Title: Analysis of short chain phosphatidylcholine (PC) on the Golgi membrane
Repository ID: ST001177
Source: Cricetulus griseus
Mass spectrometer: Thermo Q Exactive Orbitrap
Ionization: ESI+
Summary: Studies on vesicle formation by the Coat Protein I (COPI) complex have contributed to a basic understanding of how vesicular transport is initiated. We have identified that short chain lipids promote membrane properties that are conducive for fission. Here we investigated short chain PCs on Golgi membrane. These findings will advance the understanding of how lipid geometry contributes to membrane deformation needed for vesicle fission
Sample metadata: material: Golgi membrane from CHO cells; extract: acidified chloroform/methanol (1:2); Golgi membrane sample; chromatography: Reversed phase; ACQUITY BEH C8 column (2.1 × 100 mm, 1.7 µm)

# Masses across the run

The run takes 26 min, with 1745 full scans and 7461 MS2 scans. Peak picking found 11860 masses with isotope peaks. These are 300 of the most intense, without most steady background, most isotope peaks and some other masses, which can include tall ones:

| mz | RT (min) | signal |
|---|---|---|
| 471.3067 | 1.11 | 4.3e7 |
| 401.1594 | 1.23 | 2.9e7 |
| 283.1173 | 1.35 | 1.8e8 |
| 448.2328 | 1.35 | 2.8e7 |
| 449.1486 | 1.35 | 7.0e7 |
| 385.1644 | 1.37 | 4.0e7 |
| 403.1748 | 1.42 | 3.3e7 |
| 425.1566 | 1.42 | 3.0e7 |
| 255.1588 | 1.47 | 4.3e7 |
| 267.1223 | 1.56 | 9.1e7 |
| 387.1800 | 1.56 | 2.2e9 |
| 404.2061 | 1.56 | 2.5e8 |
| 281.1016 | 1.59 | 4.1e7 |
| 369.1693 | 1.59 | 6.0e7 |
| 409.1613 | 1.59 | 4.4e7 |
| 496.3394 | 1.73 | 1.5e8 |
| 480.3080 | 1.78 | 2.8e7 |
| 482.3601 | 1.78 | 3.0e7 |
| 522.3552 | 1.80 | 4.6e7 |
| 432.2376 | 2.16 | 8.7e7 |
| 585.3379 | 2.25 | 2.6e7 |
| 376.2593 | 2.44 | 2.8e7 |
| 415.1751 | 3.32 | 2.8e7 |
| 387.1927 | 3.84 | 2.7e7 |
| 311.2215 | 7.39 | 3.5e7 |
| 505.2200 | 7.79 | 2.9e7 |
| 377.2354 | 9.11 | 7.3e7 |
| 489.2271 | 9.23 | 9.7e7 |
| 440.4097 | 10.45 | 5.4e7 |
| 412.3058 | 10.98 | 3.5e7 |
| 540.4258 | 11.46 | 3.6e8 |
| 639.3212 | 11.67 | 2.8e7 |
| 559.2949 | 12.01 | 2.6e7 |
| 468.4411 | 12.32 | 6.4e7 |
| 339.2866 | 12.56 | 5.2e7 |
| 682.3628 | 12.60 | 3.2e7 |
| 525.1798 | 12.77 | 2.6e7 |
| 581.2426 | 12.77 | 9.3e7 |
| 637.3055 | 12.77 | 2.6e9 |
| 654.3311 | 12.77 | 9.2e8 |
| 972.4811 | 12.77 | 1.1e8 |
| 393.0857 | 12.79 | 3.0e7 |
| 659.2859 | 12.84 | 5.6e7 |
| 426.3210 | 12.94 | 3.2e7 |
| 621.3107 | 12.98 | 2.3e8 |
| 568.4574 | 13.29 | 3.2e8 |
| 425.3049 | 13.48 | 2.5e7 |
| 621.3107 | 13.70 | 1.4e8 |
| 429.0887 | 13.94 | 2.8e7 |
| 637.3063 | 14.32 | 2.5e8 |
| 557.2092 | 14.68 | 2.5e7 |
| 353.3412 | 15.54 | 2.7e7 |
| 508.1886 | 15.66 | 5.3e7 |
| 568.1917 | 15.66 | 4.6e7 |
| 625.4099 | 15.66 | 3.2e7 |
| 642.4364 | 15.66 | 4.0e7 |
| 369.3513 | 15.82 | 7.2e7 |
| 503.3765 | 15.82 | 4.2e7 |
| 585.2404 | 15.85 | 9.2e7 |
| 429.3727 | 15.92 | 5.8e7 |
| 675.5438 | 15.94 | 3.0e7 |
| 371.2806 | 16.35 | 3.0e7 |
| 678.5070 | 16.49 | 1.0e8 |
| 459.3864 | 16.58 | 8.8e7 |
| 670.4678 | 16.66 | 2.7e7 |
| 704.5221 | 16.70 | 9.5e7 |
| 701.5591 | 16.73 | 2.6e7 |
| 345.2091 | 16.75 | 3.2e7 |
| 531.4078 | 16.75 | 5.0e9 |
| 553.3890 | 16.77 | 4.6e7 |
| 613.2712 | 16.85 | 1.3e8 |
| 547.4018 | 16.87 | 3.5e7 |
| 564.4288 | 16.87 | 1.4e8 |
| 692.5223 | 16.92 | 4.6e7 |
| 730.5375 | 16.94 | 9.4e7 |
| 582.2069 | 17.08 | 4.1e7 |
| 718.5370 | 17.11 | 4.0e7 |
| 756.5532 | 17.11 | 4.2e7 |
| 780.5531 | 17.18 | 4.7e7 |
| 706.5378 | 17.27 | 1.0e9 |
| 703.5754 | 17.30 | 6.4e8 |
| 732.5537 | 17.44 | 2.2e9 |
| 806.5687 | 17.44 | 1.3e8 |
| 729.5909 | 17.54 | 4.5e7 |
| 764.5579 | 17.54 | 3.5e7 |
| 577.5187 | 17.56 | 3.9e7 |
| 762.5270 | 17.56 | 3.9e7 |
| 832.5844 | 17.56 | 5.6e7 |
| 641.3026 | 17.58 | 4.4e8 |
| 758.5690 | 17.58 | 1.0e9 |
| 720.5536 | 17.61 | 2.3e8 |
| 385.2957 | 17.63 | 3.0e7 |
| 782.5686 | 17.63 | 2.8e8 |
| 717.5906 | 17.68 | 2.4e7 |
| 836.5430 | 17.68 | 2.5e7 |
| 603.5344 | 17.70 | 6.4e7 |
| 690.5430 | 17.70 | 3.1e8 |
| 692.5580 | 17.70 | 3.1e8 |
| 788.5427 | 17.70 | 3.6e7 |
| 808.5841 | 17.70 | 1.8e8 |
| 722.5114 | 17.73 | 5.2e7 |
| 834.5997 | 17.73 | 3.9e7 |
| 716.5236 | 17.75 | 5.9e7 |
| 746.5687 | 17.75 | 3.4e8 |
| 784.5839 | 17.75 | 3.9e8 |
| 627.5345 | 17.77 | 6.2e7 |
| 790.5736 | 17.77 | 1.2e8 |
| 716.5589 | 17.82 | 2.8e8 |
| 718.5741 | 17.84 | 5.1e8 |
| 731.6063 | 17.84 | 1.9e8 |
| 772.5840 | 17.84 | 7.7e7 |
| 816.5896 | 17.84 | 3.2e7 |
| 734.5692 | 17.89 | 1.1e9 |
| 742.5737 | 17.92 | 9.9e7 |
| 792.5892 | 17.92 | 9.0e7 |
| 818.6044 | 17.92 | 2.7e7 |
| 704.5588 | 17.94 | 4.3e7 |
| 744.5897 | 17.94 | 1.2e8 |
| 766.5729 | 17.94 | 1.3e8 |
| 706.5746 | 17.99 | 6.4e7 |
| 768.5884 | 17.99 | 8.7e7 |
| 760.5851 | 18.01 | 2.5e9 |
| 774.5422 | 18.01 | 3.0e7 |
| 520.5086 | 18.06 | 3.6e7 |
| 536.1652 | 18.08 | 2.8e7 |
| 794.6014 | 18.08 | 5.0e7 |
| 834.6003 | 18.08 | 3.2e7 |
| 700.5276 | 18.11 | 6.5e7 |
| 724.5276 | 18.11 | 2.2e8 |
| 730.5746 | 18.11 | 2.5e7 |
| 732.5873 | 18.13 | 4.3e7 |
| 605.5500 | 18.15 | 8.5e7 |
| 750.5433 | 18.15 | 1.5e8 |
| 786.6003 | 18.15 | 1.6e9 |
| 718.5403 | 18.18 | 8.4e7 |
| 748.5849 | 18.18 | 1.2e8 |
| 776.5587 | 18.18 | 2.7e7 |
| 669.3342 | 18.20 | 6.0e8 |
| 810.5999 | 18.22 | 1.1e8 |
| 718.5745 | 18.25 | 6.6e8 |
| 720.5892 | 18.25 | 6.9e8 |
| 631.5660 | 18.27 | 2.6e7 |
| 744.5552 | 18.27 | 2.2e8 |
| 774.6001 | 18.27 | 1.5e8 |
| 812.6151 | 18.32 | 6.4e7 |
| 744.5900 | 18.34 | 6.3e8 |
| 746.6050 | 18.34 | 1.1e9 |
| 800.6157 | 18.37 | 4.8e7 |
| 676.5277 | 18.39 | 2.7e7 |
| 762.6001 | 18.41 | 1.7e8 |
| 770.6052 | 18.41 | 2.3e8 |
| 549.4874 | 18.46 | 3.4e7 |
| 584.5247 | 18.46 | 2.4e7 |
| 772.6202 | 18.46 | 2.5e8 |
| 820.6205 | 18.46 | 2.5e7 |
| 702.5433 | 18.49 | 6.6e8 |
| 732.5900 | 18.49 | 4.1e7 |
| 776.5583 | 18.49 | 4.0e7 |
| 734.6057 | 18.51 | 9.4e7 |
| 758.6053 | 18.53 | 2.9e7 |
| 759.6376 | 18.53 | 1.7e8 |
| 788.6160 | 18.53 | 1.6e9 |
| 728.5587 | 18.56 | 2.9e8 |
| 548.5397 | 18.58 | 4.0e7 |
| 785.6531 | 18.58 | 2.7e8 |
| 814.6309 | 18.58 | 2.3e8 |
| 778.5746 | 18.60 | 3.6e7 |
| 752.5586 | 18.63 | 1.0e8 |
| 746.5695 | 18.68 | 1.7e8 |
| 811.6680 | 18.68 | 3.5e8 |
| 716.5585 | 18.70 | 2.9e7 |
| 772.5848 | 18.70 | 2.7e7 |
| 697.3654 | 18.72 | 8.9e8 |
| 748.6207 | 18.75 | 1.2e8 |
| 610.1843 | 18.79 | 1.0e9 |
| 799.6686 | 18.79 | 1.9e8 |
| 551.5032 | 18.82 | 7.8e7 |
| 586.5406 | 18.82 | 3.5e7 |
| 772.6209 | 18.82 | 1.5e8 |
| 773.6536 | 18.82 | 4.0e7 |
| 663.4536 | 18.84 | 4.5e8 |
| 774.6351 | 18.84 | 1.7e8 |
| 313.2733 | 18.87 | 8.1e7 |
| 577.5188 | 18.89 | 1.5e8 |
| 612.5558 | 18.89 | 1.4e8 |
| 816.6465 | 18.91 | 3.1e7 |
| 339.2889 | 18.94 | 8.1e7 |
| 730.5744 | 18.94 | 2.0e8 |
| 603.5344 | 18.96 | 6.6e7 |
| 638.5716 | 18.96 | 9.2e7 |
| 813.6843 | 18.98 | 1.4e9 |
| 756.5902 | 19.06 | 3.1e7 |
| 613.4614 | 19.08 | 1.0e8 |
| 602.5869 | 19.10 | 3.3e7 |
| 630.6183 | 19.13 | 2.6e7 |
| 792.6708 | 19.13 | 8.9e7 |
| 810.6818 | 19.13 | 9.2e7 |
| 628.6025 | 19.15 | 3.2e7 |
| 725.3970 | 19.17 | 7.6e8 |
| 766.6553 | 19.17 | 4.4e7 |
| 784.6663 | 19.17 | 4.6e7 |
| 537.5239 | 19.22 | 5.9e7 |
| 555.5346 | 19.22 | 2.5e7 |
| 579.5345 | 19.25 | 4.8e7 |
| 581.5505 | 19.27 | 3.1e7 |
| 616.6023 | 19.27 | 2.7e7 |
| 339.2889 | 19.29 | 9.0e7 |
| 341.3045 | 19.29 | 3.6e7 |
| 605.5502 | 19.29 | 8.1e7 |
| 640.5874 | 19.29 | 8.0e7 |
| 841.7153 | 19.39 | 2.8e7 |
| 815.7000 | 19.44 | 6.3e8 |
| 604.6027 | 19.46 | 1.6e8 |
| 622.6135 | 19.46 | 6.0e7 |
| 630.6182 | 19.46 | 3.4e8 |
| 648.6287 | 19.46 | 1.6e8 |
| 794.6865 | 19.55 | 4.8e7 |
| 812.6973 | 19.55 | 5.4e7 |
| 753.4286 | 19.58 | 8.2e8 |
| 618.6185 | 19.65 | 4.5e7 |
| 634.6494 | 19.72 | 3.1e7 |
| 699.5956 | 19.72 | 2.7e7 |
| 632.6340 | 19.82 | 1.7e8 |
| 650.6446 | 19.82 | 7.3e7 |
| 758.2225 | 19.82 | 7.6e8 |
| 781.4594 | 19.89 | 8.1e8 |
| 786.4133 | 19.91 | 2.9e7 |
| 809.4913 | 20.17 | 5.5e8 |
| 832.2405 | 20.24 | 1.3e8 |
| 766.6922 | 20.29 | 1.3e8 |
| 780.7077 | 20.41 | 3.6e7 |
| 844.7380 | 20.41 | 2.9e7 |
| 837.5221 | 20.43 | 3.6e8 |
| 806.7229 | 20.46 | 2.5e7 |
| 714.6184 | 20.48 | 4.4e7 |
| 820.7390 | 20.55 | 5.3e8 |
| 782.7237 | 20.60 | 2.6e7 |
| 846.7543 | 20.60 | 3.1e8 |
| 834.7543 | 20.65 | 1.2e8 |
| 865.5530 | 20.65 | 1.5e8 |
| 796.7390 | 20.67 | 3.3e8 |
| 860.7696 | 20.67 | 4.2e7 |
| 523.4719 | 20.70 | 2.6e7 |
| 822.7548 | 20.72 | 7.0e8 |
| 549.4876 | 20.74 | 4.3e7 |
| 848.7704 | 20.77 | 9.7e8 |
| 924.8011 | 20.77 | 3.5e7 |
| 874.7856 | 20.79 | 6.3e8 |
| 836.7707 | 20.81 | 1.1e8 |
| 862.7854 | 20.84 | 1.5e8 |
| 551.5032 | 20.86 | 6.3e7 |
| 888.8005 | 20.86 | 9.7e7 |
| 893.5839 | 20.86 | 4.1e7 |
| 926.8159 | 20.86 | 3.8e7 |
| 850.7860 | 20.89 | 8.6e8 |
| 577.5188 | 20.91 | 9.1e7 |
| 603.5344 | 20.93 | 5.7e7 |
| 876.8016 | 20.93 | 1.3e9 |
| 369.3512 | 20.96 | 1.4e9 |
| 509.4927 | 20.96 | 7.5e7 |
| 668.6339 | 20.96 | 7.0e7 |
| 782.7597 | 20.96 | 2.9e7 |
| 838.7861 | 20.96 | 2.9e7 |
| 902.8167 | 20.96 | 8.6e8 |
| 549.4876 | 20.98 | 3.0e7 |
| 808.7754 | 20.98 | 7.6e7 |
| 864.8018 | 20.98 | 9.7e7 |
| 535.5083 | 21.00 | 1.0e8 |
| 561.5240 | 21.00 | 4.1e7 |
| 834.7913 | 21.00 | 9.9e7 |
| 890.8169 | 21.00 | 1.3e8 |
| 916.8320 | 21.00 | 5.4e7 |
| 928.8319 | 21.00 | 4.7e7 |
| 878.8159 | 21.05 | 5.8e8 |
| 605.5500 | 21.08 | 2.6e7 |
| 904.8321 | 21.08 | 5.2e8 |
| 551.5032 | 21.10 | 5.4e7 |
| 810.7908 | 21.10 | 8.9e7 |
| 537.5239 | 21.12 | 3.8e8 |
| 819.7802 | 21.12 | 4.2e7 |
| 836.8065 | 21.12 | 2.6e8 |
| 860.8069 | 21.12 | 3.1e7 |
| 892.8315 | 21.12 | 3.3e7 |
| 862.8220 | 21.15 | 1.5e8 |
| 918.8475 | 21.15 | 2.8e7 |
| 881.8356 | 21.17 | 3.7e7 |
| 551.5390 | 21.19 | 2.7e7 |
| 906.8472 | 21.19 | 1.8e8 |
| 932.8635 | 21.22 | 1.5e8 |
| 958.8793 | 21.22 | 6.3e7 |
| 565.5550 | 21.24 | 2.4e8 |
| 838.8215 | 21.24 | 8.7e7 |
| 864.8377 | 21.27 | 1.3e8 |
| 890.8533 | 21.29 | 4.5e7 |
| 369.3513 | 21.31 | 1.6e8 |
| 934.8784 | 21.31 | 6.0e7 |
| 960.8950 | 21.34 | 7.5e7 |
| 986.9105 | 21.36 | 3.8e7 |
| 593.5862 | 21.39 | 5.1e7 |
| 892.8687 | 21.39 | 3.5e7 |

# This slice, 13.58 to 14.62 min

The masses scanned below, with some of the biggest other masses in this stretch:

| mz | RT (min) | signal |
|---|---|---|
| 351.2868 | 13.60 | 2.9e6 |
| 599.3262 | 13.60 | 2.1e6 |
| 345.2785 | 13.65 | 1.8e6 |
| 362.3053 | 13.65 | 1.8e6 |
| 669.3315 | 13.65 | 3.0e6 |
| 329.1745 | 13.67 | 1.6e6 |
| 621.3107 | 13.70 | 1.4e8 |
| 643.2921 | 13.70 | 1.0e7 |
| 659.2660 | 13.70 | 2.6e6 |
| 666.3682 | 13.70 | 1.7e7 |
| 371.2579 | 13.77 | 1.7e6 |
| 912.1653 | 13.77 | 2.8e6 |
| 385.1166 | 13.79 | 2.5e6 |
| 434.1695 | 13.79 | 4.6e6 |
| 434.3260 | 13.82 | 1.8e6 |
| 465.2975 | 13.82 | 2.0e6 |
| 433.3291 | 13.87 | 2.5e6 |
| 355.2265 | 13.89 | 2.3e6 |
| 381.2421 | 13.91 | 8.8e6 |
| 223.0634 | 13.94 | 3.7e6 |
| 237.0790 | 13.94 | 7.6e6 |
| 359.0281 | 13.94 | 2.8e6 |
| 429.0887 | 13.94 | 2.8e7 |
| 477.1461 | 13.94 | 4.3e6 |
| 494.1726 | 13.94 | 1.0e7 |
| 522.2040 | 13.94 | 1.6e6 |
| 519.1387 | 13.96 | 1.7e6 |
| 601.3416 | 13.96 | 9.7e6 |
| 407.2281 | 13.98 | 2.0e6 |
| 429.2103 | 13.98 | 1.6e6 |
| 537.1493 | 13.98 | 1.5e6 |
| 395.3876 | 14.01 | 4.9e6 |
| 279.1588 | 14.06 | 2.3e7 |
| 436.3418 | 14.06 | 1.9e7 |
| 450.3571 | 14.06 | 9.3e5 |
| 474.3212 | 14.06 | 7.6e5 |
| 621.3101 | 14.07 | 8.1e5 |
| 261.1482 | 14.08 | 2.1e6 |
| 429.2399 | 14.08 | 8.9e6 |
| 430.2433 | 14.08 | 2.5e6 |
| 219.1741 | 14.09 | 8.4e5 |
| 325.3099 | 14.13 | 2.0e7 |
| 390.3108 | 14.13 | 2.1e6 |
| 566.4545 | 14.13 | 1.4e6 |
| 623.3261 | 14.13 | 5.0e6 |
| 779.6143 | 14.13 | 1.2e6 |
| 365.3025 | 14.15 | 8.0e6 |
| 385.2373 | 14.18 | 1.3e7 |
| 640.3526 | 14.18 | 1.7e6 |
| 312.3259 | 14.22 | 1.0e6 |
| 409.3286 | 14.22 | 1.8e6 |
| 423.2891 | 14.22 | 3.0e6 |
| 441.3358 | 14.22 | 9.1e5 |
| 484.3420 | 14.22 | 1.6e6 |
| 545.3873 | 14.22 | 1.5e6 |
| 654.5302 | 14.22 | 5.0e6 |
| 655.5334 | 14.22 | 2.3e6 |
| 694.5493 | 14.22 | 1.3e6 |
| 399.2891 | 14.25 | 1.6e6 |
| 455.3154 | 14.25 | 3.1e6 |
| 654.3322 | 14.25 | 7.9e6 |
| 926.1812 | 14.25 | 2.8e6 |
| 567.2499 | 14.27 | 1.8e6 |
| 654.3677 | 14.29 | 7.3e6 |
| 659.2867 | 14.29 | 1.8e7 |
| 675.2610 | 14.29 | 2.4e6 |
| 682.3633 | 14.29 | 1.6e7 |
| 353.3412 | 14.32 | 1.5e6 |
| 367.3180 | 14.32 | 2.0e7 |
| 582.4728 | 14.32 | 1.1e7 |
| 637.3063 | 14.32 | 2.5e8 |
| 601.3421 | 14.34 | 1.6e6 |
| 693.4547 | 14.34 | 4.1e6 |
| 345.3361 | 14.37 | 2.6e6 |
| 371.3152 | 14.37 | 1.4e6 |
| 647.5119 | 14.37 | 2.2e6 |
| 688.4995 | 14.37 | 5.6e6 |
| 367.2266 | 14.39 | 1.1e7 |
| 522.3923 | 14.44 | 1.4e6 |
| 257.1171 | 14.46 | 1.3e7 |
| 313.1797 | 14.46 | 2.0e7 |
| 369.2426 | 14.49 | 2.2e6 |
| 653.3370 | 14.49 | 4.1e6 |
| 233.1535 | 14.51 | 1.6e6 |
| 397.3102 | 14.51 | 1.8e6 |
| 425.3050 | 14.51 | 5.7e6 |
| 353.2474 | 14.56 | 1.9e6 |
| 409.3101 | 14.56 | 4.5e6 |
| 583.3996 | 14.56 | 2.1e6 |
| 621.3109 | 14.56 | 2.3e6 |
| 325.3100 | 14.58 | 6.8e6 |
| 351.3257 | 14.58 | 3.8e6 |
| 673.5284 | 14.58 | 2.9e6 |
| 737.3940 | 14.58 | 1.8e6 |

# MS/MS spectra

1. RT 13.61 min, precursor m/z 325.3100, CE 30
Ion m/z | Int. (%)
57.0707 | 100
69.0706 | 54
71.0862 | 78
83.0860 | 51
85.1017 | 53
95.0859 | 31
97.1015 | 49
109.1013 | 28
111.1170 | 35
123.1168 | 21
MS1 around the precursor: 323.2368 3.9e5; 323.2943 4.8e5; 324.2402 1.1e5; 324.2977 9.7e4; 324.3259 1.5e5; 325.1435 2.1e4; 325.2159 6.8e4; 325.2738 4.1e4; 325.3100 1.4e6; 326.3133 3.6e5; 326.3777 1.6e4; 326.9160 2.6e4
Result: Probably FA 21:1, C21H40O2, as [M+H]+.
Annotated peaks:
- m/z 57.0707 C4H9+
- m/z 69.0706 C5H9+
- m/z 71.0862 C5H11+
- m/z 83.0860 C6H11+
- m/z 85.1017 C6H13+
- m/z 95.0859 C7H11+
- m/z 97.1015 C7H13+
- m/z 109.1013 C8H13+
- m/z 111.1170 C8H15+

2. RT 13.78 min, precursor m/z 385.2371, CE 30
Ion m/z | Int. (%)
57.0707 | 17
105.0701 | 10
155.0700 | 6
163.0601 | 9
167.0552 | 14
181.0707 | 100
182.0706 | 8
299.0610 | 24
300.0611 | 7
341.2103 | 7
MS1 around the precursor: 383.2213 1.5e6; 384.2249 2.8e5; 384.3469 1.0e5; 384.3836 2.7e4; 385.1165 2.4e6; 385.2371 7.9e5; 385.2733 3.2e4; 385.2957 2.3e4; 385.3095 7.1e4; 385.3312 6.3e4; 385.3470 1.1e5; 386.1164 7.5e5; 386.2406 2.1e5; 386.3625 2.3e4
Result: Ion formula probably C24H33O4+. Some main peaks are unassigned, so the spectrum may be mixed. The spectrum may be mixed.

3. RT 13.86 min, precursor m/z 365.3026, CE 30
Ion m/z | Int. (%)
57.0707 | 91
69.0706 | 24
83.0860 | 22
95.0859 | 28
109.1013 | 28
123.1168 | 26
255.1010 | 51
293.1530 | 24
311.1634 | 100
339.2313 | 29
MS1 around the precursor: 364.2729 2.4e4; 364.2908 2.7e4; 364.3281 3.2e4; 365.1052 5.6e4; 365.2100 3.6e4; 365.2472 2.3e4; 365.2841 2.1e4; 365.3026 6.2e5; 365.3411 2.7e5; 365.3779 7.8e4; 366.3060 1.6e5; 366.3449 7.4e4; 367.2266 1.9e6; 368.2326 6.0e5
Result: Low-mass fragments fit 109.1013 C8H13+, 95.0859 C7H11+, 83.0860 C6H11+, 69.0706 C5H9+. No formula scored well. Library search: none.

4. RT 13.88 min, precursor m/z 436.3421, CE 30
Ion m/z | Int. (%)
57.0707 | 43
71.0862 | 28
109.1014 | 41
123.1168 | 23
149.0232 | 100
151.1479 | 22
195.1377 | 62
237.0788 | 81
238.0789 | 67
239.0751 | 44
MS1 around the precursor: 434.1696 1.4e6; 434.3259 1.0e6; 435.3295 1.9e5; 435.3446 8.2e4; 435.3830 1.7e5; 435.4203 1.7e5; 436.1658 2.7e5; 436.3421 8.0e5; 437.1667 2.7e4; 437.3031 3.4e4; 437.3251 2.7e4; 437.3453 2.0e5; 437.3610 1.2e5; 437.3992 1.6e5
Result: Ion formula probably C26H46NO4+.
Chance of each structure for C26H42O4 [M+NH4]+:
- Diisononyl phthalate, CC(C)CCCCCCOC(=O)c1ccccc1C(=O)OCCCCCCC(C)C: 26%
- Dinonyl phthalate, CCCCCCCCCOC(=O)c1ccccc1C(=O)OCCCCCCCCC: 4%
- other: 70%
Annotated peaks:
- m/z 57.0707 C4H9+
- m/z 71.0862 C5H11+
- m/z 109.1014 C8H13+
- m/z 149.0232 C8H5O3+
- m/z 151.1479 C11H19+
- m/z 195.1377 C12H19O2+

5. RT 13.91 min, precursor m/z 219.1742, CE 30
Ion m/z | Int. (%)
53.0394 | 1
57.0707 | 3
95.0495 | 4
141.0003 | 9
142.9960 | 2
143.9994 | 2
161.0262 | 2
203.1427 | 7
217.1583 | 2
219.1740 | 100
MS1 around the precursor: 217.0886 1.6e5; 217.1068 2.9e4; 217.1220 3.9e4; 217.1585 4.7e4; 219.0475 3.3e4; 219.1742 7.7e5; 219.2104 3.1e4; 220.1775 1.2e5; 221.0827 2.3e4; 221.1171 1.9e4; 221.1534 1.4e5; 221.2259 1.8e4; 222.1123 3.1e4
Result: Ion formula probably C15H23O+.

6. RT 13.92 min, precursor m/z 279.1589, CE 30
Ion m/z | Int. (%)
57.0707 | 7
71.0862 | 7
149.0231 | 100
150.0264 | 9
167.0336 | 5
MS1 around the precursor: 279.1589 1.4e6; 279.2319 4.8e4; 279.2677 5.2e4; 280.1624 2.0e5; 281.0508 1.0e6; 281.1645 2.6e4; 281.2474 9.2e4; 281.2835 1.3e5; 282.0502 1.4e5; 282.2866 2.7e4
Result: [M+H]+ of C16H22O4; best candidate, uncertain: MEHP, CCCCC(CC)COC(=O)c1ccccc1C(=O)O.
Chance of each structure for C16H22O4 [M+H]+:
- MEHP, CCCCC(CC)COC(=O)c1ccccc1C(=O)O: 66%
- Octyl hydrogen phthalate, CCCCCCCCOC(=O)c1ccccc1C(=O)O: 4%
- other: 30%
Annotated peaks:
- m/z 57.0707 C4H9+
- m/z 71.0862 C5H11+
- m/z 149.0231 C8H5O3+
- m/z 167.0336 C8H7O4+

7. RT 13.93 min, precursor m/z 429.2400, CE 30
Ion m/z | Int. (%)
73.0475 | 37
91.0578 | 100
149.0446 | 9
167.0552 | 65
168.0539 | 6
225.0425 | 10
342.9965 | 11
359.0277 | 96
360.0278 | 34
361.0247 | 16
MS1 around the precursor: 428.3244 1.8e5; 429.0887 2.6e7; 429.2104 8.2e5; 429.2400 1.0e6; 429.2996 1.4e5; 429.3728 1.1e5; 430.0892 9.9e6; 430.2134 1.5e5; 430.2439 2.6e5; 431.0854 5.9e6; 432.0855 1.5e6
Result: Reads as siloxane background ion. The spectrum may be mixed.

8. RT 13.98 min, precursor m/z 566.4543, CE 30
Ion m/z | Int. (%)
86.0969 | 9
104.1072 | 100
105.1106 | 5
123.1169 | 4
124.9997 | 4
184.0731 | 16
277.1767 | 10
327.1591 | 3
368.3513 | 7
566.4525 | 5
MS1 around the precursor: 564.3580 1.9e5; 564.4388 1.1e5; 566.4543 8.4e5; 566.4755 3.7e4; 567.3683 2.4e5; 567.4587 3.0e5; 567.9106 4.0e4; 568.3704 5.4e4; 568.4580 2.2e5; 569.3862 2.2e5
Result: Ion C30H65NO6P+, likely [M+H]+ of C30H64NO6P; structure open.
Annotated peaks:
- m/z 86.0969 C5H12N+
- m/z 104.1072 C5H14NO+
- m/z 184.0731 C5H15NO4P+
- m/z 566.4525 C30H65NO6P+ precursor

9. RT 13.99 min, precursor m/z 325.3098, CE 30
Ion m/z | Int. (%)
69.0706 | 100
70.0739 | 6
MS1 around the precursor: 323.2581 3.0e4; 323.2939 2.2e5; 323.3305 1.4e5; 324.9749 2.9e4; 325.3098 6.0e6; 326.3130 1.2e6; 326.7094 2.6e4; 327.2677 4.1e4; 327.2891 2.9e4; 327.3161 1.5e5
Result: Ion C21H41O2+, likely [M+H]+ of C21H40O2; structure open.
Chance of each structure for C21H40O2 [M+H]+:
- 3-Methyl-3-butenyl hexadecanoate, C=C(C)CCOC(=O)CCCCCCCCCCCCCCC: 23%
- 2-methylbut-1-enyl hexadecanoate, CCCCCCCCCCCCCCCC(=O)OC=C(C)CC: 4%
- other: 73%
Annotated peaks:
- m/z 69.0706 C5H9+

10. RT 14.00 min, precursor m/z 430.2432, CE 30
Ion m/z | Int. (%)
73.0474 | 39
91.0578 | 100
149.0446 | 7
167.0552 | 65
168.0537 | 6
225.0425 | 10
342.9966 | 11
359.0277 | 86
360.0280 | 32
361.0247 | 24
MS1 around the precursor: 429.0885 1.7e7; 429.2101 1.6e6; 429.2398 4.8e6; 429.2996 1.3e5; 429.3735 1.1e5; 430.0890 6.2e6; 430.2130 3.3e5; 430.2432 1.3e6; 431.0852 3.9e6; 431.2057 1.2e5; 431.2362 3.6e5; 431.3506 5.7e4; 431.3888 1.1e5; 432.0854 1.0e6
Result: Reads as metal adduct ion. The spectrum may be mixed.

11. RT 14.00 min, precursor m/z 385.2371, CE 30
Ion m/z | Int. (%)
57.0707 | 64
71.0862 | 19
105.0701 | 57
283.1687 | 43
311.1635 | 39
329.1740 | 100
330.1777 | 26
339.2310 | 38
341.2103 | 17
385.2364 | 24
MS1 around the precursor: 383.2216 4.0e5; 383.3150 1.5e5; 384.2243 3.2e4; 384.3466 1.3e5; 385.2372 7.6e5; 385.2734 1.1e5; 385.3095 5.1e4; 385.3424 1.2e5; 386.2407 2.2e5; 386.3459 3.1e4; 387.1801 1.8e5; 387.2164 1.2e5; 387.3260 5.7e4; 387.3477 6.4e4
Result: Composition C24H33O4+; not identified further.

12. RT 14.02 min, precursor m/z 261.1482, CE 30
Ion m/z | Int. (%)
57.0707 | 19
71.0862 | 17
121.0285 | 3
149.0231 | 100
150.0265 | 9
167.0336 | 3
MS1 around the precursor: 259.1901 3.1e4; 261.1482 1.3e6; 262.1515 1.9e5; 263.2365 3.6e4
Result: Comes out with scan 6, and together they fit one molecule, C16H22O4, as [M+H]+ there and [M+H-H2O]+ here. [M+H-H2O]+ of C16H22O4; best candidate, uncertain: MEHP, CCCCC(CC)COC(=O)c1ccccc1C(=O)O.
Chance of each structure for C16H22O4 [M+H-H2O]+:
- MEHP, CCCCC(CC)COC(=O)c1ccccc1C(=O)O: 65%
- Octyl hydrogen phthalate, CCCCCCCCOC(=O)c1ccccc1C(=O)O: 9%
- other: 26%
Annotated peaks:
- m/z 57.0707 C4H9+
- m/z 71.0862 C5H11+
- m/z 149.0231 C8H5O3+

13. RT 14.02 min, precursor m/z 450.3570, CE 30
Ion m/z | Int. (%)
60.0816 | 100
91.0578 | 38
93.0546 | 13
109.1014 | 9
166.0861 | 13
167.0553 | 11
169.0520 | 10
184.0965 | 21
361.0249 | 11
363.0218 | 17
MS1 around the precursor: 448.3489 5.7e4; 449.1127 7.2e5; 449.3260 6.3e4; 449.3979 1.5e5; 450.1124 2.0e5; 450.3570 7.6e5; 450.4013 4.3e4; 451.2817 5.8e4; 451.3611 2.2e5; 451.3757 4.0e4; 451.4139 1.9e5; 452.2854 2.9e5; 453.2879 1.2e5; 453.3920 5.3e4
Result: Ion formula probably C27H48NO4+.
Annotated peaks:
- m/z 60.0816 C3H10N+
- m/z 93.0546 C3H9O3+
- m/z 109.1014 C8H13+
- m/z 166.0861 C9H12NO2+
- m/z 184.0965 C9H14NO3+

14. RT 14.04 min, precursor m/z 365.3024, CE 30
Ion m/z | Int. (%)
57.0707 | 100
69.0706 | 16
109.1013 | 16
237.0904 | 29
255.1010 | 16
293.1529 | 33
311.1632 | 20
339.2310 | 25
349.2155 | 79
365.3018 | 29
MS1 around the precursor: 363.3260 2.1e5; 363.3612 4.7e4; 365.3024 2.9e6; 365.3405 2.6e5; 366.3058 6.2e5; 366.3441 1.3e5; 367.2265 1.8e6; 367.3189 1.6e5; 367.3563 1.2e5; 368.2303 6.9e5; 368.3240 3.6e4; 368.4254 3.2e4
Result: Low-mass fragments fit 109.1013 C8H13+, 69.0706 C5H9+. No formula scored well. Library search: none.

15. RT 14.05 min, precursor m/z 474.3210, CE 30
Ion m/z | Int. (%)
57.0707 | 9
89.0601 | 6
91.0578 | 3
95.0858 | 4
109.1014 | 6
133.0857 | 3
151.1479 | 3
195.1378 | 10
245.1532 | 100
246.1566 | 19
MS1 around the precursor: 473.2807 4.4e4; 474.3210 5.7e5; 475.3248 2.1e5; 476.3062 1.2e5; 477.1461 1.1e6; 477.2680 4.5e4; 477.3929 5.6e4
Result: Ion formula probably C28H44NO5+.
Annotated peaks:
- m/z 57.0707 C4H9+
- m/z 109.1014 C8H13+
- m/z 195.1378 C12H19O2+
- m/z 245.1532 C16H21O2+

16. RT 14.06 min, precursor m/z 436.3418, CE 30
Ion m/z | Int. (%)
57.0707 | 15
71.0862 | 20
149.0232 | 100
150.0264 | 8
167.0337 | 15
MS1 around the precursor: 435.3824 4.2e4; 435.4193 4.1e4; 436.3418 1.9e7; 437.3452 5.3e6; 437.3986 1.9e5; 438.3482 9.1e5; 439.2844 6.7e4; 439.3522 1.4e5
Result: Ion C26H46NO4+, likely [M+NH4]+ of C26H42O4; structure open.
Chance of each structure for C26H42O4 [M+NH4]+:
- Dinonyl phthalate, CCCCCCCCCOC(=O)c1ccccc1C(=O)OCCCCCCCCC: 11%
- Octyl decyl phthalate, CCCCCCCCCCOC(=O)c1ccccc1C(=O)OCCCCCCCC: 5%
- 1-O-heptyl 2-O-undecyl benzene-1,2-dicarboxylate, CCCCCCCCCCCOC(=O)c1ccccc1C(=O)OCCCCCCC: 4%
- bis(2-ethylheptyl) benzene-1,2-dicarboxylate, CCCCCC(CC)COC(=O)c1ccccc1C(=O)OCC(CC)CCCCC: 3%
- other: 77%
Annotated peaks:
- m/z 57.0707 C4H9+
- m/z 71.0862 C5H11+
- m/z 149.0232 C8H5O3+
- m/z 167.0337 C8H7O4+

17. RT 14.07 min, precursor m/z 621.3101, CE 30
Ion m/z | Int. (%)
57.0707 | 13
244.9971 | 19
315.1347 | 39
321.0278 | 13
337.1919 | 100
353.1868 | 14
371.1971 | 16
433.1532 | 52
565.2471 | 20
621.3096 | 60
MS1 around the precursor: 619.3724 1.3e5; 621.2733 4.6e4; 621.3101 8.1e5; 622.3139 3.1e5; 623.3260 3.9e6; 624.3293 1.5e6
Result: Ion formula probably C33H51O7P2+. A better scan would help confirm this.

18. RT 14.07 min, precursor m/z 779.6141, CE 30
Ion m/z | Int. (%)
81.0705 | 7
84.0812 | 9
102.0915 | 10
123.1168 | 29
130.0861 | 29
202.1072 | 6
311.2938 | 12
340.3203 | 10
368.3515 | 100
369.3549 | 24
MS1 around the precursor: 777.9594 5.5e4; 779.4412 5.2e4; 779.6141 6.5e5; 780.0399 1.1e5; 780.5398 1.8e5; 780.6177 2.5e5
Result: Low-mass fragments fit 130.0861 C6H12NO2+, 102.0915 C5H12NO+, 84.0812 C5H10N+, 81.0705 C6H9+. No formula scored well. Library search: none.

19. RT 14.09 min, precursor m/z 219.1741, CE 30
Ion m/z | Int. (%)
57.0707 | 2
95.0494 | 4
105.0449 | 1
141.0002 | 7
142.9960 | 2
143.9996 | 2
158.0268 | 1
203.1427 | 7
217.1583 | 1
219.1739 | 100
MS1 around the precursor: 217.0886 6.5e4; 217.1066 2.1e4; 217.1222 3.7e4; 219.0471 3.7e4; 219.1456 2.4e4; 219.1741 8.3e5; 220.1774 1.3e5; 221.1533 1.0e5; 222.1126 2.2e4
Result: Ion formula probably C15H23O+.

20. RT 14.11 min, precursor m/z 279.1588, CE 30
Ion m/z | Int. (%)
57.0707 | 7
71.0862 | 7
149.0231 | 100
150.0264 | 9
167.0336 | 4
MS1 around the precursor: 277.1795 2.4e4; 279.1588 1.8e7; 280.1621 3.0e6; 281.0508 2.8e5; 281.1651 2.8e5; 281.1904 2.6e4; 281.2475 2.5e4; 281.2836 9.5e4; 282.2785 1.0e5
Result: [M+H]+ of C16H22O4; best candidate, uncertain: MEHP, CCCCC(CC)COC(=O)c1ccccc1C(=O)O.
Chance of each structure for C16H22O4 [M+H]+:
- MEHP, CCCCC(CC)COC(=O)c1ccccc1C(=O)O: 66%
- Octyl hydrogen phthalate, CCCCCCCCOC(=O)c1ccccc1C(=O)O: 4%
- other: 30%
Annotated peaks:
- m/z 57.0707 C4H9+
- m/z 71.0862 C5H11+
- m/z 149.0231 C8H5O3+

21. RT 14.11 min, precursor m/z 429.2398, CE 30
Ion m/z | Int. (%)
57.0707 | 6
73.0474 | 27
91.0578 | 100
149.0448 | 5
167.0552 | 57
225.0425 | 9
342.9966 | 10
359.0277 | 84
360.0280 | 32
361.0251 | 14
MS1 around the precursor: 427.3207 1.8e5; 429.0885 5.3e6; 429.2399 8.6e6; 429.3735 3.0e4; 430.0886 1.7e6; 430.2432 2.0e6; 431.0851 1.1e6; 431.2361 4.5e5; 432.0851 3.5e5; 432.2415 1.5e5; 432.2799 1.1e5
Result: Reads as siloxane background ion.

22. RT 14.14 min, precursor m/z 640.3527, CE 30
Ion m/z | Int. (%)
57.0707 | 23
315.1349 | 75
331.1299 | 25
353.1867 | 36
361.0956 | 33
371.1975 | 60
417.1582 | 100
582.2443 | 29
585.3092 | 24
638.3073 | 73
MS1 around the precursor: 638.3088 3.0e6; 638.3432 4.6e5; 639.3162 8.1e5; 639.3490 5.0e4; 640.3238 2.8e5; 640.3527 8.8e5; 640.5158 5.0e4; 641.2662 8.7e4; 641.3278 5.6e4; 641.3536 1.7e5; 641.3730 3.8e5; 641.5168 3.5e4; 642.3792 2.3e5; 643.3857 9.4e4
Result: No formula scored well. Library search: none.

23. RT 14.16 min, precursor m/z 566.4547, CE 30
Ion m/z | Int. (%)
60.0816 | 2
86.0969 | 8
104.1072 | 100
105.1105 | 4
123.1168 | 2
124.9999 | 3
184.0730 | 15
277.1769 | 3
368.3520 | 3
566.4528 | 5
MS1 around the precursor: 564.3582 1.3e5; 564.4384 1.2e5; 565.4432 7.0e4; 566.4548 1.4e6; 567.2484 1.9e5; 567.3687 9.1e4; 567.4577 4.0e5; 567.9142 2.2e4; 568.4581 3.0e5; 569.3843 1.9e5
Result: Ion C30H65NO6P+, likely [M+H]+ of C30H64NO6P; structure open. Class: Glycerophospholipids.
Annotated peaks:
- m/z 86.0969 C5H12N+
- m/z 104.1072 C5H14NO+
- m/z 184.0730 C5H15NO4P+
- m/z 566.4528 C30H65NO6P+ precursor

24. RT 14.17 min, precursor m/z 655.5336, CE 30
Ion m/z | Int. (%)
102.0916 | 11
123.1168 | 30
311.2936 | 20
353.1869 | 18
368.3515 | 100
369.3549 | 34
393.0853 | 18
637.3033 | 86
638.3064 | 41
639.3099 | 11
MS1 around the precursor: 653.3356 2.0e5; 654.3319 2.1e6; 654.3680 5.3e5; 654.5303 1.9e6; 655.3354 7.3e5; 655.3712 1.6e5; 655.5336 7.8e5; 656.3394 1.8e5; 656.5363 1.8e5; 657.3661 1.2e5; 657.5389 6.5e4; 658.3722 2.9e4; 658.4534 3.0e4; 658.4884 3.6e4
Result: Low-mass fragments fit 102.0916 C5H12NO+. No formula scored well. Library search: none. The spectrum may be mixed.

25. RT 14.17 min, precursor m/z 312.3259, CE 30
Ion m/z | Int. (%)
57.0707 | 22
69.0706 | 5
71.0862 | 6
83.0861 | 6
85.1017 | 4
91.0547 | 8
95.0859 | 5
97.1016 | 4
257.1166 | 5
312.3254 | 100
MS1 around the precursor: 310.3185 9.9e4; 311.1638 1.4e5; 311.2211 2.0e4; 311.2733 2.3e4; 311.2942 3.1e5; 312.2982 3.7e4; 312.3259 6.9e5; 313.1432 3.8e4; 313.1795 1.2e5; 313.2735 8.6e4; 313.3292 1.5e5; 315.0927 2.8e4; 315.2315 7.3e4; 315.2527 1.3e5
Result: Composition C20H42NO+; not identified further.
Annotated peaks:
- m/z 57.0707 C4H9+
- m/z 69.0706 C5H9+
- m/z 71.0862 C5H11+
- m/z 83.0861 C6H11+
- m/z 85.1017 C6H13+
- m/z 95.0859 C7H11+
- m/z 97.1016 C7H13+
- m/z 312.3254 C20H42NO+ precursor

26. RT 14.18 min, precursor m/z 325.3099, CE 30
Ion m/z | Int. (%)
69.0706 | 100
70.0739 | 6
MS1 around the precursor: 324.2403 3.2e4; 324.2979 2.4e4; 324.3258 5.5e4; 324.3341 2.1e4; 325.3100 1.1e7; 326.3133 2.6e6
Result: Ion C21H41O2+, likely [M+H]+ of C21H40O2; structure open.
Chance of each structure for C21H40O2 [M+H]+:
- 3-Methyl-3-butenyl hexadecanoate, C=C(C)CCOC(=O)CCCCCCCCCCCCCCC: 23%
- 2-methylbut-1-enyl hexadecanoate, CCCCCCCCCCCCCCCC(=O)OC=C(C)CC: 4%
- other: 73%
Annotated peaks:
- m/z 69.0706 C5H9+

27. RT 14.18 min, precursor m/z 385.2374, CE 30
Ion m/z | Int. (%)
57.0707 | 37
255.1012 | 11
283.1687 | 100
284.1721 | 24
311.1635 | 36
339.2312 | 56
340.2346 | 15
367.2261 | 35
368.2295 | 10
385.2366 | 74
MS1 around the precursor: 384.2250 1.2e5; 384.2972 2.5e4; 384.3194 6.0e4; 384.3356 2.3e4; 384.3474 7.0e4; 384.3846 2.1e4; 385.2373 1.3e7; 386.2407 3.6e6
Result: Ion C24H33O4+, likely [M+H]+ of C24H32O4; structure open.

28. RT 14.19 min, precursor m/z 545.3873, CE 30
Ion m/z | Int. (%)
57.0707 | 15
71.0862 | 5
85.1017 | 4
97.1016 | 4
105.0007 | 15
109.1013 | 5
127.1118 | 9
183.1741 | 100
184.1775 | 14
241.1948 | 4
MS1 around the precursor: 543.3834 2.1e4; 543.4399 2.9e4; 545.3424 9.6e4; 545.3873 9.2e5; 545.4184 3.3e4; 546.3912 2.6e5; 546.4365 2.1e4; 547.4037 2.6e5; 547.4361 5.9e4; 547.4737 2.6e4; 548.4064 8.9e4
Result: Formula candidates: C30H57O6S+ 0.65. Top candidate: [M+H]+ of C30H56O6S. If C30H57O6S+: peaks explained: 241.1948 C18H25+, 183.1741 C12H23O+, 127.1118 C8H15O+, 109.1013 C8H13+, 105.0007 C3H5O2S+, 97.1016 C7H13+, 85.1017 C6H13+, 71.0862 C5H11+, 57.0707 C4H9+. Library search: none.

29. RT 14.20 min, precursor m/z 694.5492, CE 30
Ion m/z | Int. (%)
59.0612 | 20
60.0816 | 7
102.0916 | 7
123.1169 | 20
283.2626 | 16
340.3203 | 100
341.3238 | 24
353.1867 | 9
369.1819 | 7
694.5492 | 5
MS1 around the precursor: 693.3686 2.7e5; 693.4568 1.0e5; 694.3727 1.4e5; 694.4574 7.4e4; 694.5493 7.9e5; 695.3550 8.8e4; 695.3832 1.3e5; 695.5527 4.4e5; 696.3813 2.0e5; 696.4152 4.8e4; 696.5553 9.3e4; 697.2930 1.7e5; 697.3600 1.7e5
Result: Low-mass fragments fit 102.0916 C5H12NO+. No formula scored well. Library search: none.

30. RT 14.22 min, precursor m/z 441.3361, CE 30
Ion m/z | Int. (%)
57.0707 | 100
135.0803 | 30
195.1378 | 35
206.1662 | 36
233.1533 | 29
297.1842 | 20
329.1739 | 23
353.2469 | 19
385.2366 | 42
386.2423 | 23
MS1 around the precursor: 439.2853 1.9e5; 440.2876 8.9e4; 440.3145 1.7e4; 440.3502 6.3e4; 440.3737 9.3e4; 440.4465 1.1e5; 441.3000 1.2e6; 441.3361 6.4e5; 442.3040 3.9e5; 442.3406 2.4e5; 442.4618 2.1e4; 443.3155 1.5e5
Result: Ion formula probably C29H45O3+. The spectrum may be mixed.
Annotated peaks:
- m/z 57.0707 C4H9+
- m/z 135.0803 C9H11O+
- m/z 195.1378 C12H19O2+
- m/z 206.1662 C14H22O+•
- m/z 233.1533 C15H21O2+
- m/z 353.2469 C24H33O2+

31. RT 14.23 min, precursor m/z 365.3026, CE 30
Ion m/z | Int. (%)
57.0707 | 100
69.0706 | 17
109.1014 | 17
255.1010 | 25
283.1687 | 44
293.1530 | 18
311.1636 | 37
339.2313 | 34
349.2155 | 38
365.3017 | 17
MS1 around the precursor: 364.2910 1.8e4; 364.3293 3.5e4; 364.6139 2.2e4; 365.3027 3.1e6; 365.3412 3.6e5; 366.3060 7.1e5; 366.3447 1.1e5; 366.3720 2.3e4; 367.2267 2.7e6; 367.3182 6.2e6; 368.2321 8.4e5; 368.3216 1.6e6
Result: Low-mass fragments fit 109.1014 C8H13+, 69.0706 C5H9+. No formula scored well. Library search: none.

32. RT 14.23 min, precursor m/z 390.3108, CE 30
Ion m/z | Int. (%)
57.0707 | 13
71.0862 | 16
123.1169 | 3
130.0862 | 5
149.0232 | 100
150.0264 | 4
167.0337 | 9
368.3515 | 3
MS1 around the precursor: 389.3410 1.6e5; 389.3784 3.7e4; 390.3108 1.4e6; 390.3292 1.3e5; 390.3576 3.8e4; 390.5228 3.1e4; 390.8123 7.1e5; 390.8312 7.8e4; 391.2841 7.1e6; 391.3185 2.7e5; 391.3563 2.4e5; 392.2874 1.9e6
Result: Low-mass fragments fit 130.0862 C6H12NO2+, 71.0862 C5H11+. No formula scored well. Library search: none.

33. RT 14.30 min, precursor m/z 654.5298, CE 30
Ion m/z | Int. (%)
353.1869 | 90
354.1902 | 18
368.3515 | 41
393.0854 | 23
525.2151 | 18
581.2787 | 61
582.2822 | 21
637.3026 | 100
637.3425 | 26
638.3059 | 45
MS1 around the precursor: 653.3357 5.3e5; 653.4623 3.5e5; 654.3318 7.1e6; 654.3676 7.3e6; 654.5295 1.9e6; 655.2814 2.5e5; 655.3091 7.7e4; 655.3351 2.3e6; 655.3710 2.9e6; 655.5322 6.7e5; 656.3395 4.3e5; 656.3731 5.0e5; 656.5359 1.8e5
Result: No formula scored well. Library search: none. The spectrum may be mixed.

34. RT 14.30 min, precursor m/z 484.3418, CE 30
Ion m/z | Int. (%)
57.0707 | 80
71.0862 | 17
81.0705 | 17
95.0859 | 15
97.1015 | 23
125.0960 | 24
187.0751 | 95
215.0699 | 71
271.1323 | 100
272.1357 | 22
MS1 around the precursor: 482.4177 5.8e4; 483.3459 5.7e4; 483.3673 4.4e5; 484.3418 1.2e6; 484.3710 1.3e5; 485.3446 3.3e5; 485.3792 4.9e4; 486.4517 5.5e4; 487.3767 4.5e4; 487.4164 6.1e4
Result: Ion formula probably C30H46NO4+.
Annotated peaks:
- m/z 57.0707 C4H9+
- m/z 71.0862 C5H11+
- m/z 81.0705 C6H9+
- m/z 95.0859 C7H11+
- m/z 97.1015 C7H13+
- m/z 125.0960 C8H13O+
- m/z 187.0751 C12H11O2+
- m/z 215.0699 C13H11O3+

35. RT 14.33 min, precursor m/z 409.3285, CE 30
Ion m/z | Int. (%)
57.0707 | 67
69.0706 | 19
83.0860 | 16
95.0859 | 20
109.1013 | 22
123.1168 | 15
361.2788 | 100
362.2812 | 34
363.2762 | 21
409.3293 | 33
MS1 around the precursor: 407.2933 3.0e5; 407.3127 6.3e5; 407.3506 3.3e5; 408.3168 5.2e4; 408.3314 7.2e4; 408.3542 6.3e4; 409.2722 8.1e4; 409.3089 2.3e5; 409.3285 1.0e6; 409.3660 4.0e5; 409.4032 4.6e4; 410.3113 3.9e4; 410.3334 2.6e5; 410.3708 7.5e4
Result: Low-mass fragments fit 109.1013 C8H13+, 95.0859 C7H11+, 83.0860 C6H11+, 69.0706 C5H9+. No formula scored well. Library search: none.

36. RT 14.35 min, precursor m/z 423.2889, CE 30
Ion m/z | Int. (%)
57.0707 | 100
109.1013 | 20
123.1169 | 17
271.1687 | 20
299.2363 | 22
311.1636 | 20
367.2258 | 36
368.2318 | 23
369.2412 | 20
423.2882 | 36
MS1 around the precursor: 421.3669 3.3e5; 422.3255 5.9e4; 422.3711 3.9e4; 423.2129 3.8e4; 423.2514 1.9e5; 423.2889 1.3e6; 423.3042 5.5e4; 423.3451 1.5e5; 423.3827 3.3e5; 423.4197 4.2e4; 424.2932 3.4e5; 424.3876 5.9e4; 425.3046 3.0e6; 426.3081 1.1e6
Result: Ion formula probably C28H39O3+.
Annotated peaks:
- m/z 57.0707 C4H9+
- m/z 109.1013 C8H13+
- m/z 311.1636 C20H23O3+
- m/z 423.2882 C28H39O3+ precursor

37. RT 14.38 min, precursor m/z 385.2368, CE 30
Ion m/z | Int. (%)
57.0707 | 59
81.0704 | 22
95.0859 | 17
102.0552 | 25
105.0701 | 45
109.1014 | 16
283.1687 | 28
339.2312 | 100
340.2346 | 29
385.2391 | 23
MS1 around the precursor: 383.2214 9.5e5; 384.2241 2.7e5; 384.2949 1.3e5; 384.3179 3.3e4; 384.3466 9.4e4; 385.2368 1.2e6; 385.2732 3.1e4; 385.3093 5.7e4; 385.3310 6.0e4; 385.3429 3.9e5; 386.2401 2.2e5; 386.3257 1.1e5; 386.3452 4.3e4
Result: Composition C24H33O4+; not identified further.
Annotated peaks:
- m/z 57.0707 C4H9+
- m/z 81.0704 C6H9+
- m/z 95.0859 C7H11+
- m/z 105.0701 C8H9+
- m/z 109.1014 C8H13+
- m/z 283.1687 C19H23O2+
- m/z 339.2312 C23H31O2+
- m/z 385.2391 C24H33O4+ precursor

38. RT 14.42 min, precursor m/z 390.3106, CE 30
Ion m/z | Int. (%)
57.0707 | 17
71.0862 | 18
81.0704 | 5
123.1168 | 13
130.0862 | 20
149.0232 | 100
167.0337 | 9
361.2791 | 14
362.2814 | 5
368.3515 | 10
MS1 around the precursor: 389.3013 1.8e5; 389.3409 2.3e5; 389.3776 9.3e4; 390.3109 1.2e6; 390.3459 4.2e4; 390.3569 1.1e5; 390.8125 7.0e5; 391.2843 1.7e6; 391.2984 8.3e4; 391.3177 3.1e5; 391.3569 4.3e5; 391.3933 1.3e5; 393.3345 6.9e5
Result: Low-mass fragments fit 130.0862 C6H12NO2+, 71.0862 C5H11+. No formula scored well. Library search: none.

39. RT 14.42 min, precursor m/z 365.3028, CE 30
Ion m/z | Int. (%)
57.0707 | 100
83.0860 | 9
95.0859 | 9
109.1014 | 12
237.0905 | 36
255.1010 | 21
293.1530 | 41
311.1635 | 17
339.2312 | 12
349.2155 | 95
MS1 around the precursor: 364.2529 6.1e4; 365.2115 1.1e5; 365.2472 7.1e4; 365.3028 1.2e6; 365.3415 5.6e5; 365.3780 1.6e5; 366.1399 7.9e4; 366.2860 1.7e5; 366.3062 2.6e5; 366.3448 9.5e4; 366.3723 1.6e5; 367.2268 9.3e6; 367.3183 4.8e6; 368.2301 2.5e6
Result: Low-mass fragments fit 109.1014 C8H13+, 95.0859 C7H11+, 83.0860 C6H11+. No formula scored well. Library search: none.

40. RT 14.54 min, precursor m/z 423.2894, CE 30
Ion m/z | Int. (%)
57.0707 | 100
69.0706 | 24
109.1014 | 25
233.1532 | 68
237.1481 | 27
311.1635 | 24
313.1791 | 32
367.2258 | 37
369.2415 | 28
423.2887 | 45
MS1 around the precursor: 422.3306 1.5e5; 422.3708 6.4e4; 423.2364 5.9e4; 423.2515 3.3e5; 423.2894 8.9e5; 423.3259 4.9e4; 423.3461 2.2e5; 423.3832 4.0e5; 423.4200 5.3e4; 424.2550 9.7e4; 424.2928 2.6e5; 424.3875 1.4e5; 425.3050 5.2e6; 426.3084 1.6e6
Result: Ion formula probably C28H39O3+. The spectrum may be mixed.
Annotated peaks:
- m/z 57.0707 C4H9+
- m/z 69.0706 C5H9+
- m/z 109.1014 C8H13+
- m/z 233.1532 C15H21O2+
- m/z 237.1481 C14H21O3+
- m/z 423.2887 C28H39O3+ precursor

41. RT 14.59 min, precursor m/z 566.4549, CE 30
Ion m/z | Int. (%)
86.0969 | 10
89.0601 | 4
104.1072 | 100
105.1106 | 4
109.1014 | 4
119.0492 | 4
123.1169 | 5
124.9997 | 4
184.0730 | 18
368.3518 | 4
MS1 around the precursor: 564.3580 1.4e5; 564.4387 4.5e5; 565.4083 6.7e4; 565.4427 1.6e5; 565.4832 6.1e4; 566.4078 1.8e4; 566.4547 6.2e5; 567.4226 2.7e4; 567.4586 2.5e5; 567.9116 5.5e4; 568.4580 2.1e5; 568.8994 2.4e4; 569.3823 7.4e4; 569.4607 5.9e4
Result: Ion C30H65NO6P+, likely [M+H]+ of C30H64NO6P; structure open.
Annotated peaks:
- m/z 86.0969 C5H12N+
- m/z 104.1072 C5H14NO+
- m/z 119.0492 C8H7O+
- m/z 184.0730 C5H15NO4P+
- m/z 368.3518 C23H46NO2+

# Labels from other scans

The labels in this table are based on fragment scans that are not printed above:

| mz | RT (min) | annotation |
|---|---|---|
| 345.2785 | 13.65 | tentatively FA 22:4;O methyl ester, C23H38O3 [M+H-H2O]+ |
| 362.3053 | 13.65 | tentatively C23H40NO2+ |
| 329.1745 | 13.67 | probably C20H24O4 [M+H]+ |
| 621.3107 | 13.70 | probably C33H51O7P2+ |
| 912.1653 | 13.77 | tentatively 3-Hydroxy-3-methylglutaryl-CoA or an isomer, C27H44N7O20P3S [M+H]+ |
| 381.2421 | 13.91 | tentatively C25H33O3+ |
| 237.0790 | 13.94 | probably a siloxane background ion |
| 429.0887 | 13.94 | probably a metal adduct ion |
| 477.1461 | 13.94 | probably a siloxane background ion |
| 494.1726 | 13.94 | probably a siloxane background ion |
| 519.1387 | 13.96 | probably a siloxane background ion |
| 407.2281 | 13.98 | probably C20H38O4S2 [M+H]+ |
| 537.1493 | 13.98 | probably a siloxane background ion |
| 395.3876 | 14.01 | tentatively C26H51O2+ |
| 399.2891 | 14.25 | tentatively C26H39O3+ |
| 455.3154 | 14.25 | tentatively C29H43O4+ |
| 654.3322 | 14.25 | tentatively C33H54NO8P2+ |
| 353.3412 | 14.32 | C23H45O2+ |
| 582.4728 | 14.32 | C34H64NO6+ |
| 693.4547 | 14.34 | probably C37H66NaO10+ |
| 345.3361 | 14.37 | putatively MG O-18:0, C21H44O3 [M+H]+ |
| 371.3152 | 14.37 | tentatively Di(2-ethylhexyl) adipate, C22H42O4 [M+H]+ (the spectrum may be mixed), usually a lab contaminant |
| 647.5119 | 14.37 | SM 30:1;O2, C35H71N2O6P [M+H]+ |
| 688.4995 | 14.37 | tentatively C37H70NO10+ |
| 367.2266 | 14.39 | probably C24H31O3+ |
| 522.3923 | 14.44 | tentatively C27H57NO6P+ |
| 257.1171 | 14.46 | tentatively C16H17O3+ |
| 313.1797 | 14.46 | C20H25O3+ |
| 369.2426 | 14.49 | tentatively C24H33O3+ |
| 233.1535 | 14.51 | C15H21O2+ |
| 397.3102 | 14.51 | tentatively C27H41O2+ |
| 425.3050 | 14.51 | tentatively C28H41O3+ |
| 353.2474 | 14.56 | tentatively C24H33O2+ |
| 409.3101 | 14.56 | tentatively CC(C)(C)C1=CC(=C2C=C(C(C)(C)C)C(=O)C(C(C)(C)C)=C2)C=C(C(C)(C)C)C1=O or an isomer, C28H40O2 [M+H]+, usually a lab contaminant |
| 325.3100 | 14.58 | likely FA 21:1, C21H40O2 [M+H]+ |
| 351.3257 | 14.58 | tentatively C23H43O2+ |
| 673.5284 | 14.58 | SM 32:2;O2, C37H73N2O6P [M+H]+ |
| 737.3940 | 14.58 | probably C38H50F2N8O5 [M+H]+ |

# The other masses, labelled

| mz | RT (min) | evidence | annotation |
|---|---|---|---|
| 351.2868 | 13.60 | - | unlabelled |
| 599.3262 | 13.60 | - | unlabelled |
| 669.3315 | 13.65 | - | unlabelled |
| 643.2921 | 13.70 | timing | probably [M+Na]+ of the molecule that gives 621.3107 (C33H50O7P2) |
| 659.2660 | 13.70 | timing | probably [M+K]+ of the molecule that gives 621.3107 (C33H50O7P2) |
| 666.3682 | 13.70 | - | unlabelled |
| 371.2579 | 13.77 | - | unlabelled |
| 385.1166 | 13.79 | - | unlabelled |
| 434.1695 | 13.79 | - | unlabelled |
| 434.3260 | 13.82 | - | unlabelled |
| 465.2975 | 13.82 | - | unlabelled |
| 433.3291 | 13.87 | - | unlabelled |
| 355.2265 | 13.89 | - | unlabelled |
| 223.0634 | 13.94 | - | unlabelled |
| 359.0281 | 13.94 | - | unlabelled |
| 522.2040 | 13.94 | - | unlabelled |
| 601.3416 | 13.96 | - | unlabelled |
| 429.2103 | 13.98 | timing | probably [M+Na]+ of the molecule that gives 407.2281 (C20H38O4S2) |
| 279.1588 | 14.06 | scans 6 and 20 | tentatively MEHP, C16H22O4 [M+H]+, usually a lab contaminant |
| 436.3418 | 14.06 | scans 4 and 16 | probably C26H42O4 [M+NH4]+ |
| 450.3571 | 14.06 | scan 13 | tentatively C27H48NO4+ |
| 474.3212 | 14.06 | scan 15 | tentatively C28H44NO5+ |
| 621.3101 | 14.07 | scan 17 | tentatively C33H51O7P2+ |
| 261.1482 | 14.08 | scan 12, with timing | probably [M+H-H2O]+ of the molecule that gives 279.1588 (tentatively MEHP), usually a lab contaminant |
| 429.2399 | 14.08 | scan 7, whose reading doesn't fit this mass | unlabelled |
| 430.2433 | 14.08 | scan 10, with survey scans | probably an isotope peak of 429.2399 |
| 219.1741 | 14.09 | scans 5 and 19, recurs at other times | tentatively C15H23O+ (perhaps background, or a peak's tail) |
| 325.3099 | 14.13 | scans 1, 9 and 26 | likely FA 21:1, C21H40O2 [M+H]+ |
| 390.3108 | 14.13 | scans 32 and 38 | unlabelled |
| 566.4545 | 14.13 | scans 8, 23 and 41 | probably C30H64NO6P [M+H]+ |
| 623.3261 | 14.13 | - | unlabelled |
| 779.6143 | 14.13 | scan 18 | unlabelled |
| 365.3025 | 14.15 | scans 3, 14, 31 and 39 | unlabelled |
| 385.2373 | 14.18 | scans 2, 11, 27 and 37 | probably C24H32O4 [M+H]+ |
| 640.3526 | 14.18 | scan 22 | unlabelled |
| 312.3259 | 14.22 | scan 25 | C20H42NO+ |
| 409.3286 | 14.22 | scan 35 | unlabelled |
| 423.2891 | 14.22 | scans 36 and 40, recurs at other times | tentatively C28H39O3+ (perhaps background, or a peak's tail) |
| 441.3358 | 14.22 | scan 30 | tentatively C29H45O3+ (the spectrum may be mixed) |
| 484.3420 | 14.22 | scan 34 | tentatively C30H46NO4+ |
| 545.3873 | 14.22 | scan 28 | unlabelled |
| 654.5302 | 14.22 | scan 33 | unlabelled |
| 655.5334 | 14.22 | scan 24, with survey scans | probably an isotope peak of 654.5302 |
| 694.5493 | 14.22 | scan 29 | unlabelled |
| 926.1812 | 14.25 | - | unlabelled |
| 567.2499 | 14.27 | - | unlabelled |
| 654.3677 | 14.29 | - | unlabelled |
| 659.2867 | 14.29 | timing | probably [M+Na]+ of the molecule that gives 654.3322 (tentatively C33H50O8P2) |
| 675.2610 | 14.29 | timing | probably [M+K]+ of the molecule that gives 654.3322 (tentatively C33H50O8P2) |
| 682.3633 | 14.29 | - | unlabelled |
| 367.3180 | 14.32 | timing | probably [M+Na]+ of the molecule that gives 345.3361 (putatively MG O-18:0) |
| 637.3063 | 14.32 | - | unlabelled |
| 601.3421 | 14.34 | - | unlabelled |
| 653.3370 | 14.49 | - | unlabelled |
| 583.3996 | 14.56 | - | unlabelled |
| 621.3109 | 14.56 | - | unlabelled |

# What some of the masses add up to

- At 13.70 min, 3 masses probably come from one molecule, C33H50O7P2: 621.3107 [M+H]+, 643.2921 [M+Na]+ and 659.2660 [M+K]+.
- At 13.98 min, 2 masses probably come from one molecule, C20H38O4S2: 407.2281 [M+H]+ and 429.2103 [M+Na]+.
- At 14.06 min, 2 masses probably come from one molecule, tentatively MEHP (C16H22O4), usually a lab contaminant: 279.1588 [M+H]+ and 261.1482 [M+H-H2O]+.
- At 14.25 min, 3 masses probably come from one molecule, C33H50O8P2: 654.3322 [M+NH4]+, 659.2867 [M+Na]+ and 675.2610 [M+K]+.
- At 14.37 min, 2 masses probably come from one molecule, putatively MG O-18:0 (C21H44O3): 345.3361 [M+H]+ and 367.3180 [M+Na]+.